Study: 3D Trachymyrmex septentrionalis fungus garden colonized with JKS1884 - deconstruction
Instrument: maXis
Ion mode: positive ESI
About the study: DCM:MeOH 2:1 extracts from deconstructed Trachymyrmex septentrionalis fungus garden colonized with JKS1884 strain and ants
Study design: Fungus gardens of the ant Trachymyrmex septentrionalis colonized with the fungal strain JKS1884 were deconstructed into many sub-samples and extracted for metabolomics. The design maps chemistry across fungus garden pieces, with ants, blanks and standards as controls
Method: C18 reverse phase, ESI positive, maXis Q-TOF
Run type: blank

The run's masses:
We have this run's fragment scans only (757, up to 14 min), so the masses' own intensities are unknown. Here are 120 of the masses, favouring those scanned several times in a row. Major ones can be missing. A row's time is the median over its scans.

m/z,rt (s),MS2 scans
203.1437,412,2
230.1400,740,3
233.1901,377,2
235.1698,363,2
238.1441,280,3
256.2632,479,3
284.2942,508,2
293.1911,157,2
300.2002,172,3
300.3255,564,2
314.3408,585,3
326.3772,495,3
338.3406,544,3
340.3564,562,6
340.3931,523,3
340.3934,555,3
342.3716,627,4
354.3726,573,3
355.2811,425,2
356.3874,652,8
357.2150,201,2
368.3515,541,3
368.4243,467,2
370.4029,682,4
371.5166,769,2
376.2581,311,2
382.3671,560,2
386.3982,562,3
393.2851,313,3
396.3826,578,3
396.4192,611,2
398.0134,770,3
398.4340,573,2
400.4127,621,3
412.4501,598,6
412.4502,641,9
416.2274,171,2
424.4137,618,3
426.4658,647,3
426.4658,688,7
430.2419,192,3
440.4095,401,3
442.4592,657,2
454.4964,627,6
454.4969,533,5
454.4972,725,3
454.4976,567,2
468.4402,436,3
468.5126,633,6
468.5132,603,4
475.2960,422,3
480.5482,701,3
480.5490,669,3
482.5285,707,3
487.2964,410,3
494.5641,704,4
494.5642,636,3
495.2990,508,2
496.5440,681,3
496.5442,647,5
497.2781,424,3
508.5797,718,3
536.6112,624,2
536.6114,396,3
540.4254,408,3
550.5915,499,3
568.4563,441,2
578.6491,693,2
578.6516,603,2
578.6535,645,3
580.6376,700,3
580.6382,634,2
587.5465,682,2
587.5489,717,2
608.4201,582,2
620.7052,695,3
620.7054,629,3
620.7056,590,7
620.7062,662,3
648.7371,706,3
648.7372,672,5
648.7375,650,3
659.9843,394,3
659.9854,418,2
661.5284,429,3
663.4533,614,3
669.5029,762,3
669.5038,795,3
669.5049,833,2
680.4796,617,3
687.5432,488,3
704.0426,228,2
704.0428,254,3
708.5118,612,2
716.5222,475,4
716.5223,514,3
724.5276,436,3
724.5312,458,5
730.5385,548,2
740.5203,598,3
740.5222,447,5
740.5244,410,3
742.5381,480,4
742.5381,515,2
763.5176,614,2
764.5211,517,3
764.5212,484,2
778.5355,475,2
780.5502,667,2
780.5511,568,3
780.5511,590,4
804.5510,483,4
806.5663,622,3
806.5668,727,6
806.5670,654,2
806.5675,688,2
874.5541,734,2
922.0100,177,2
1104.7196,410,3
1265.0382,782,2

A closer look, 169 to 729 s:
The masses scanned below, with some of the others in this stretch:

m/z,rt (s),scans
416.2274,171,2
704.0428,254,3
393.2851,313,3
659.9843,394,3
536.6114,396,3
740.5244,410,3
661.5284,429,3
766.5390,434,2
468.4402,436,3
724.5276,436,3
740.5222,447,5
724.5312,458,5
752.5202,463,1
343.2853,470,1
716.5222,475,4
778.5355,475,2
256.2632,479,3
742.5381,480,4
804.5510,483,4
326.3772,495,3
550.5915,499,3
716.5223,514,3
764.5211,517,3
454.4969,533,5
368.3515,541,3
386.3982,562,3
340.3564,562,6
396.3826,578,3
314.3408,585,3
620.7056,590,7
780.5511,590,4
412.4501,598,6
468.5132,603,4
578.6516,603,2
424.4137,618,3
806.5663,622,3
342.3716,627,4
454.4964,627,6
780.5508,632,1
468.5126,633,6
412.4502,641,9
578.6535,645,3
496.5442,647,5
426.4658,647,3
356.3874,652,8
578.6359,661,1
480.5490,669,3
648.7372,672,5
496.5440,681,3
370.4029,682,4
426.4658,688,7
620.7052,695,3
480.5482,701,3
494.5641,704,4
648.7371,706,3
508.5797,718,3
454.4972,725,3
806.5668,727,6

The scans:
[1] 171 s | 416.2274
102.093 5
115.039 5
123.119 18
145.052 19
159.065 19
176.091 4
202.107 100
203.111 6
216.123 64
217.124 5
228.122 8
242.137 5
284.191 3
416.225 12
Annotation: C20H34NO8+; most likely C20H33NO8 as [M+H]+. No structure assigned.
Assigned peaks: 115.039 C5H7O3+; 145.052 C9H7NO+•; 159.065 C7H11O4+; 202.107 C9H16NO4+; 216.123 C10H18NO4+; 416.225 C20H34NO8+ precursor
Possible structures for C20H33NO8 [M+H]+ (probability): 21% COC(=O)CCC(=O)OC1CC(C)(C)N(CCOC(=O)CCC(=O)O)C(C)(C)C1 (in silico); 79% other

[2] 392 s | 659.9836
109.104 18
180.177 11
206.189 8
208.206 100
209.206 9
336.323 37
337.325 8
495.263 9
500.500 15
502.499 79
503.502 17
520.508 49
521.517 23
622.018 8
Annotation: No confident match or formula.

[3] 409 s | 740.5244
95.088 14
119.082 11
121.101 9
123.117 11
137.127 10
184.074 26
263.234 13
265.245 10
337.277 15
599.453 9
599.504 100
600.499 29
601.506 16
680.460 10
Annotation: Composition C41H75NO8P+; not identified further. Class: Glycerophospholipids.
Assigned peaks: 121.101 C9H13+; 123.117 C9H15+; 184.074 C5H15NO4P+; 337.277 C24H35N+•; 599.504 C39H67O4+ loss of C2H8NO4P; 600.499 C38H66NO4+ loss of C3H9O4P

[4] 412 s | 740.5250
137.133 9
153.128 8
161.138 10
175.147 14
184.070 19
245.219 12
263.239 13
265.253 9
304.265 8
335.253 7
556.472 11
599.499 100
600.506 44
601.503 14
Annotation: Composition C41H75NO8P+; not identified further. Class: Glycerophospholipids.
Assigned peaks: 137.133 C10H17+; 153.128 C10H17O+; 175.147 C13H19+; 263.239 C18H31O+; 265.253 C18H33O+; 304.265 C20H34NO+; 556.472 C36H62NO3+ loss of C5H13O5P

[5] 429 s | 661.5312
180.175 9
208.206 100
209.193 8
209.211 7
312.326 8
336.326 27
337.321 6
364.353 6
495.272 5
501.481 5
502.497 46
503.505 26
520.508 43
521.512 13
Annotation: C36H74N2O6P+; most likely C36H73N2O6P as [M+H]+. No structure assigned.
Assigned peaks: 180.175 C12H22N+; 208.206 C14H26N+; 312.326 C20H42NO+; 336.326 C22H42NO+; 337.321 C21H41N2O+; 502.497 C34H64NO+; 520.508 C34H66NO2+ loss of C2H8NO4P

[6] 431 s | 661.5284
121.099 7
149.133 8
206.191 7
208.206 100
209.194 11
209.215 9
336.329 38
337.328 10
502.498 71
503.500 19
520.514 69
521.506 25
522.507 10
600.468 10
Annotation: C36H74N2O6P+; most likely C36H73N2O6P as [M+H]+. No structure assigned. Class: Organic phosphoric acids and derivatives.
Assigned peaks: 149.133 C11H17+; 206.191 C14H24N+; 208.206 C14H26N+; 502.498 C34H64NO+; 521.506 C33H65N2O2+ loss of C3H9O4P

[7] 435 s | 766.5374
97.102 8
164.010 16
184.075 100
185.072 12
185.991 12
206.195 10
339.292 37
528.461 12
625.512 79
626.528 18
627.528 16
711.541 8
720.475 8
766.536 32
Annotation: Composition C43H77NO8P+; not identified further. Class: Glycerophospholipids.
Assigned peaks: 97.102 C7H13+; 164.010 C4H7NO4P+; 184.075 C5H15NO4P+; 339.292 C24H37N+•; 528.461 C31H62NO5+; 626.528 C37H73NO4P+ loss of C6H4O4; 766.536 C43H77NO8P+ precursor

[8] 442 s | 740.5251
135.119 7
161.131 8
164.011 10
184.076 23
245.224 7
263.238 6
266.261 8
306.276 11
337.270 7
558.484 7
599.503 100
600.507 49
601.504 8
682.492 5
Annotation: Composition C41H75NO8P+; not identified further. Class: Glycerophospholipids.
Assigned peaks: 164.011 C4H7NO4P+; 184.076 C12H10NO+; 263.238 C18H31O+; 599.503 C39H67O4+ loss of C2H8NO4P

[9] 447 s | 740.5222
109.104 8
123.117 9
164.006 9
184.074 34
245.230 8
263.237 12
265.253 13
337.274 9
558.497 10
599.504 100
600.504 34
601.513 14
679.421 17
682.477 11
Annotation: Composition C41H75NO8P+; not identified further. Class: Glycerophospholipids.
Assigned peaks: 123.117 C9H15+; 184.074 C5H15NO4P+; 263.237 C18H31O+; 265.253 C18H33O+; 337.274 C21H37O3+; 599.504 C39H67O4+ loss of C2H8NO4P

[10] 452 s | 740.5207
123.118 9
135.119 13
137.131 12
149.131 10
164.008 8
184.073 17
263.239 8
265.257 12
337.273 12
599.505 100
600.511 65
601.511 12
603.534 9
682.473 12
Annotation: Composition C41H75NO8P+; not identified further. Class: Glycerophospholipids.
Assigned peaks: 123.118 C9H15+; 184.073 C5H15NO4P+; 263.239 C18H31O+; 337.273 C21H37O3+; 599.505 C39H67O4+ loss of C2H8NO4P; 600.511 C35H71NO4P+ loss of C6H4O4; 603.534 C39H71O4+ loss of C2H4NO4P

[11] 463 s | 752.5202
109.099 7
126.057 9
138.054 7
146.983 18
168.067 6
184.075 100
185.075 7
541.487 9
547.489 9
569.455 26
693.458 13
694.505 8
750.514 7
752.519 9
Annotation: Likely the lipid PC 34:5 (C42H74NO8P, [M+H]+).
Assigned peaks: 168.067 C8H10NO3+; 184.075 C5H15NO4P+

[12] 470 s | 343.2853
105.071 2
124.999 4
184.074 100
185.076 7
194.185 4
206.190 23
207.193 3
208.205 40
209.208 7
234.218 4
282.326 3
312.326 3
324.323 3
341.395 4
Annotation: Formula candidates: C21H35N4+, score 0.12.

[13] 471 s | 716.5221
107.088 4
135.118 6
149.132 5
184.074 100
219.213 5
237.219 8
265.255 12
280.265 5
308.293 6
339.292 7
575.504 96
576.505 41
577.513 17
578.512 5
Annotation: Composition C39H75NO8P+; not identified further. Class: Glycerophospholipids.
Assigned peaks: 149.132 C11H17+; 184.074 C5H15NO4P+; 265.255 C18H33O+; 280.265 C18H34NO+; 339.292 C21H39O3+; 575.504 C37H67O4+ loss of C2H8NO4P

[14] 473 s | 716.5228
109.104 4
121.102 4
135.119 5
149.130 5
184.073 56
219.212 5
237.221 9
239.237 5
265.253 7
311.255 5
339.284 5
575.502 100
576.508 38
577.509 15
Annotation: Composition C39H75NO8P+; not identified further. Class: Glycerophospholipids.
Assigned peaks: 121.102 C9H13+; 184.073 C5H15NO4P+; 219.212 C16H27+; 237.221 C16H29O+; 239.237 C16H31O+; 265.253 C18H33O+; 575.502 C37H67O4+ loss of C2H8NO4P

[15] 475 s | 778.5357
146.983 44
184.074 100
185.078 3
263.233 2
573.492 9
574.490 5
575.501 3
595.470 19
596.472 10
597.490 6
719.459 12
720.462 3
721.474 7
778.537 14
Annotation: [M+H]+ of PC 36:6, C44H76NO8P.
Assigned peaks: 184.074 C5H15NO4P+; 778.537 C44H77NO8P+ precursor

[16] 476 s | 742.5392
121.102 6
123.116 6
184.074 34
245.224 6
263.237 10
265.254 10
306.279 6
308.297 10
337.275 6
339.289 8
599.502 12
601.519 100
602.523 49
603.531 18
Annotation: Composition C41H77NO8P+; not identified further. Class: Glycerophospholipids.
Assigned peaks: 121.102 C9H13+; 123.116 C9H15+; 184.074 C5H15NO4P+; 263.237 C18H31O+; 265.254 C18H33O+; 306.279 C20H36NO+; 308.297 C20H38NO+; 337.275 C21H37O3+; 339.289 C21H39O3+; 599.502 C39H67O4+; 601.519 C39H69O4+ loss of C2H8NO4P

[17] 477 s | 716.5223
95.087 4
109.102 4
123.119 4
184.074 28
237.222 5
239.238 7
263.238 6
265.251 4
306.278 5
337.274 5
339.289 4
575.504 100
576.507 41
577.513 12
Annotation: Composition C39H75NO8P+; not identified further. Class: Glycerophospholipids.
Assigned peaks: 109.102 C8H13+; 184.074 C5H15NO4P+; 237.222 C16H29O+; 239.238 C16H31O+; 263.238 C18H31O+; 337.274 C21H37O3+; 339.289 C21H39O3+; 575.504 C37H67O4+ loss of C2H8NO4P

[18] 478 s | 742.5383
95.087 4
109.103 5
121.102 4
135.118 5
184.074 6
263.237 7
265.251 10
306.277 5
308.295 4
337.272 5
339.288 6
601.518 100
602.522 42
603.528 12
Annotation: Composition C41H77NO8P+; not identified further.
Assigned peaks: 184.074 C5H15NO4P+; 263.237 C18H31O+; 308.295 C20H38NO+; 339.288 C21H39O3+; 601.518 C39H69O4+ loss of C2H8NO4P

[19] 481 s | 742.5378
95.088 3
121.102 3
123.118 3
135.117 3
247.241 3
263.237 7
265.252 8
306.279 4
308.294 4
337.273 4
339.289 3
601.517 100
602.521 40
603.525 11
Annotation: Level 3: PE 36:3 | C41H76NO8P | [M+H]+. Only the total of carbons and double bonds is known.
Assigned peaks: 263.237 C18H31O+; 265.252 C18H33O+; 308.294 C20H38NO+; 601.517 C39H69O4+ loss of C2H8NO4P

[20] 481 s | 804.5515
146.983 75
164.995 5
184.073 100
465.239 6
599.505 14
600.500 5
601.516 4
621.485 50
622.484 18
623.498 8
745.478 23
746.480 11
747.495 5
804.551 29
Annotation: Composition C44H80NNaO8P+; not identified further. Class: Glycerophospholipids.
Assigned peaks: 601.516 C37H70NaO4+; 745.478 C41H71NaO8P+ loss of C3H9N; 747.495 C41H73NaO8P+ loss of C3H7N; 804.551 C44H80NNaO8P+ precursor

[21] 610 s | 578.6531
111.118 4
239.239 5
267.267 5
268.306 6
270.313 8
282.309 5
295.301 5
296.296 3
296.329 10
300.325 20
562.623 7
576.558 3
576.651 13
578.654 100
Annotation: By mass alone: 111.118 C8H15+.

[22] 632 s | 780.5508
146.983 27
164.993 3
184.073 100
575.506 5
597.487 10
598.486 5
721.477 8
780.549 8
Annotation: Ion formula probably C42H80NNaO8P+. Class: Glycerophospholipids.
Assigned peaks: 575.506 C37H67O4+; 721.477 C39H71NaO8P+ loss of C3H9N; 780.549 C42H80NNaO8P+ precursor

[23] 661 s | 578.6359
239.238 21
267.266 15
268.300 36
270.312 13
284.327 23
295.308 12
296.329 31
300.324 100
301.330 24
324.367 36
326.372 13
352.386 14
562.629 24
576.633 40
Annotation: No annotation.

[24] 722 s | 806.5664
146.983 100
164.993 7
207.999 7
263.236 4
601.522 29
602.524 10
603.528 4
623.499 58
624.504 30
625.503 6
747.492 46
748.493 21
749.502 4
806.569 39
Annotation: Ion formula probably C44H82NNaO8P+.
Assigned peaks: 146.983 C2H5NaO4P+; 164.993 C2H7NaO5P+; 207.999 C3H8NNaO6P+; 601.522 C39H69O4+; 747.492 C41H73NaO8P+ loss of C3H9N; 806.569 C44H82NNaO8P+ precursor

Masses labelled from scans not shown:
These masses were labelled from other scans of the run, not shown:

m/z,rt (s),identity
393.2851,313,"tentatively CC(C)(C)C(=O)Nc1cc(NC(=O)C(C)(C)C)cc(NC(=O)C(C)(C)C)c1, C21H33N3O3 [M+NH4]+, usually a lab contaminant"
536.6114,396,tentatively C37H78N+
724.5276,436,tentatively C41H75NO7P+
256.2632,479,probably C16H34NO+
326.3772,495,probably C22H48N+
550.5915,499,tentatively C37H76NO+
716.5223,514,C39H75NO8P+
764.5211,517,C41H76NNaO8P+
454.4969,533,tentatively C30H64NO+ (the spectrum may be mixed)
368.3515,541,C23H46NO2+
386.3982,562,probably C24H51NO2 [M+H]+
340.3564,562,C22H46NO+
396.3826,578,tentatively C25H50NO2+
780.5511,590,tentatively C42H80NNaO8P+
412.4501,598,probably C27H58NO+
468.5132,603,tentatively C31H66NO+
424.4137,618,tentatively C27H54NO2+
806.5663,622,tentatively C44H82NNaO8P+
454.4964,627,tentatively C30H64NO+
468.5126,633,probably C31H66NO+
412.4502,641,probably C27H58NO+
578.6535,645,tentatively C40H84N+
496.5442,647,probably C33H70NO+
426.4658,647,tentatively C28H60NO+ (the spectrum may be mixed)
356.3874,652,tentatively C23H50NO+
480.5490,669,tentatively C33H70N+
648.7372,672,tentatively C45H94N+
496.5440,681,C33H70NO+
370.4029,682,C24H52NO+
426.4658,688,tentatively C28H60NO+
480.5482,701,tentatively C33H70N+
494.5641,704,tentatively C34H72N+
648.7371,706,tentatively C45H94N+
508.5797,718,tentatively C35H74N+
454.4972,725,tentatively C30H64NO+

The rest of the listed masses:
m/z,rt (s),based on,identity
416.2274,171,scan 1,probably C20H33NO8 [M+H]+
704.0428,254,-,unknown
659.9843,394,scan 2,unknown
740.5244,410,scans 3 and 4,C41H75NO8P+
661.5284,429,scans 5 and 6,probably C36H73N2O6P [M+H]+
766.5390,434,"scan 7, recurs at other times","C43H77NO8P+ (perhaps background, or a peak's tail)"
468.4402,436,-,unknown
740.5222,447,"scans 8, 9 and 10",C41H75NO8P+
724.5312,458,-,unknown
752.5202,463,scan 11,"likely PC 34:5, C42H74NO8P [M+H]+"
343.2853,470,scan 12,unknown
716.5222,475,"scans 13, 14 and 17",C39H75NO8P+
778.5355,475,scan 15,"PC 36:6, C44H76NO8P [M+H]+"
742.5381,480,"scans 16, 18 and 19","PE 36:3, C41H76NO8P [M+H]+"
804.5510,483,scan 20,C44H80NNaO8P+
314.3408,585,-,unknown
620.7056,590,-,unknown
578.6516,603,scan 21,unknown
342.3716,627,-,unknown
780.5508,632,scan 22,tentatively C42H80NNaO8P+
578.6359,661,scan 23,unknown
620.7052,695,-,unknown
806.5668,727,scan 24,tentatively C44H82NNaO8P+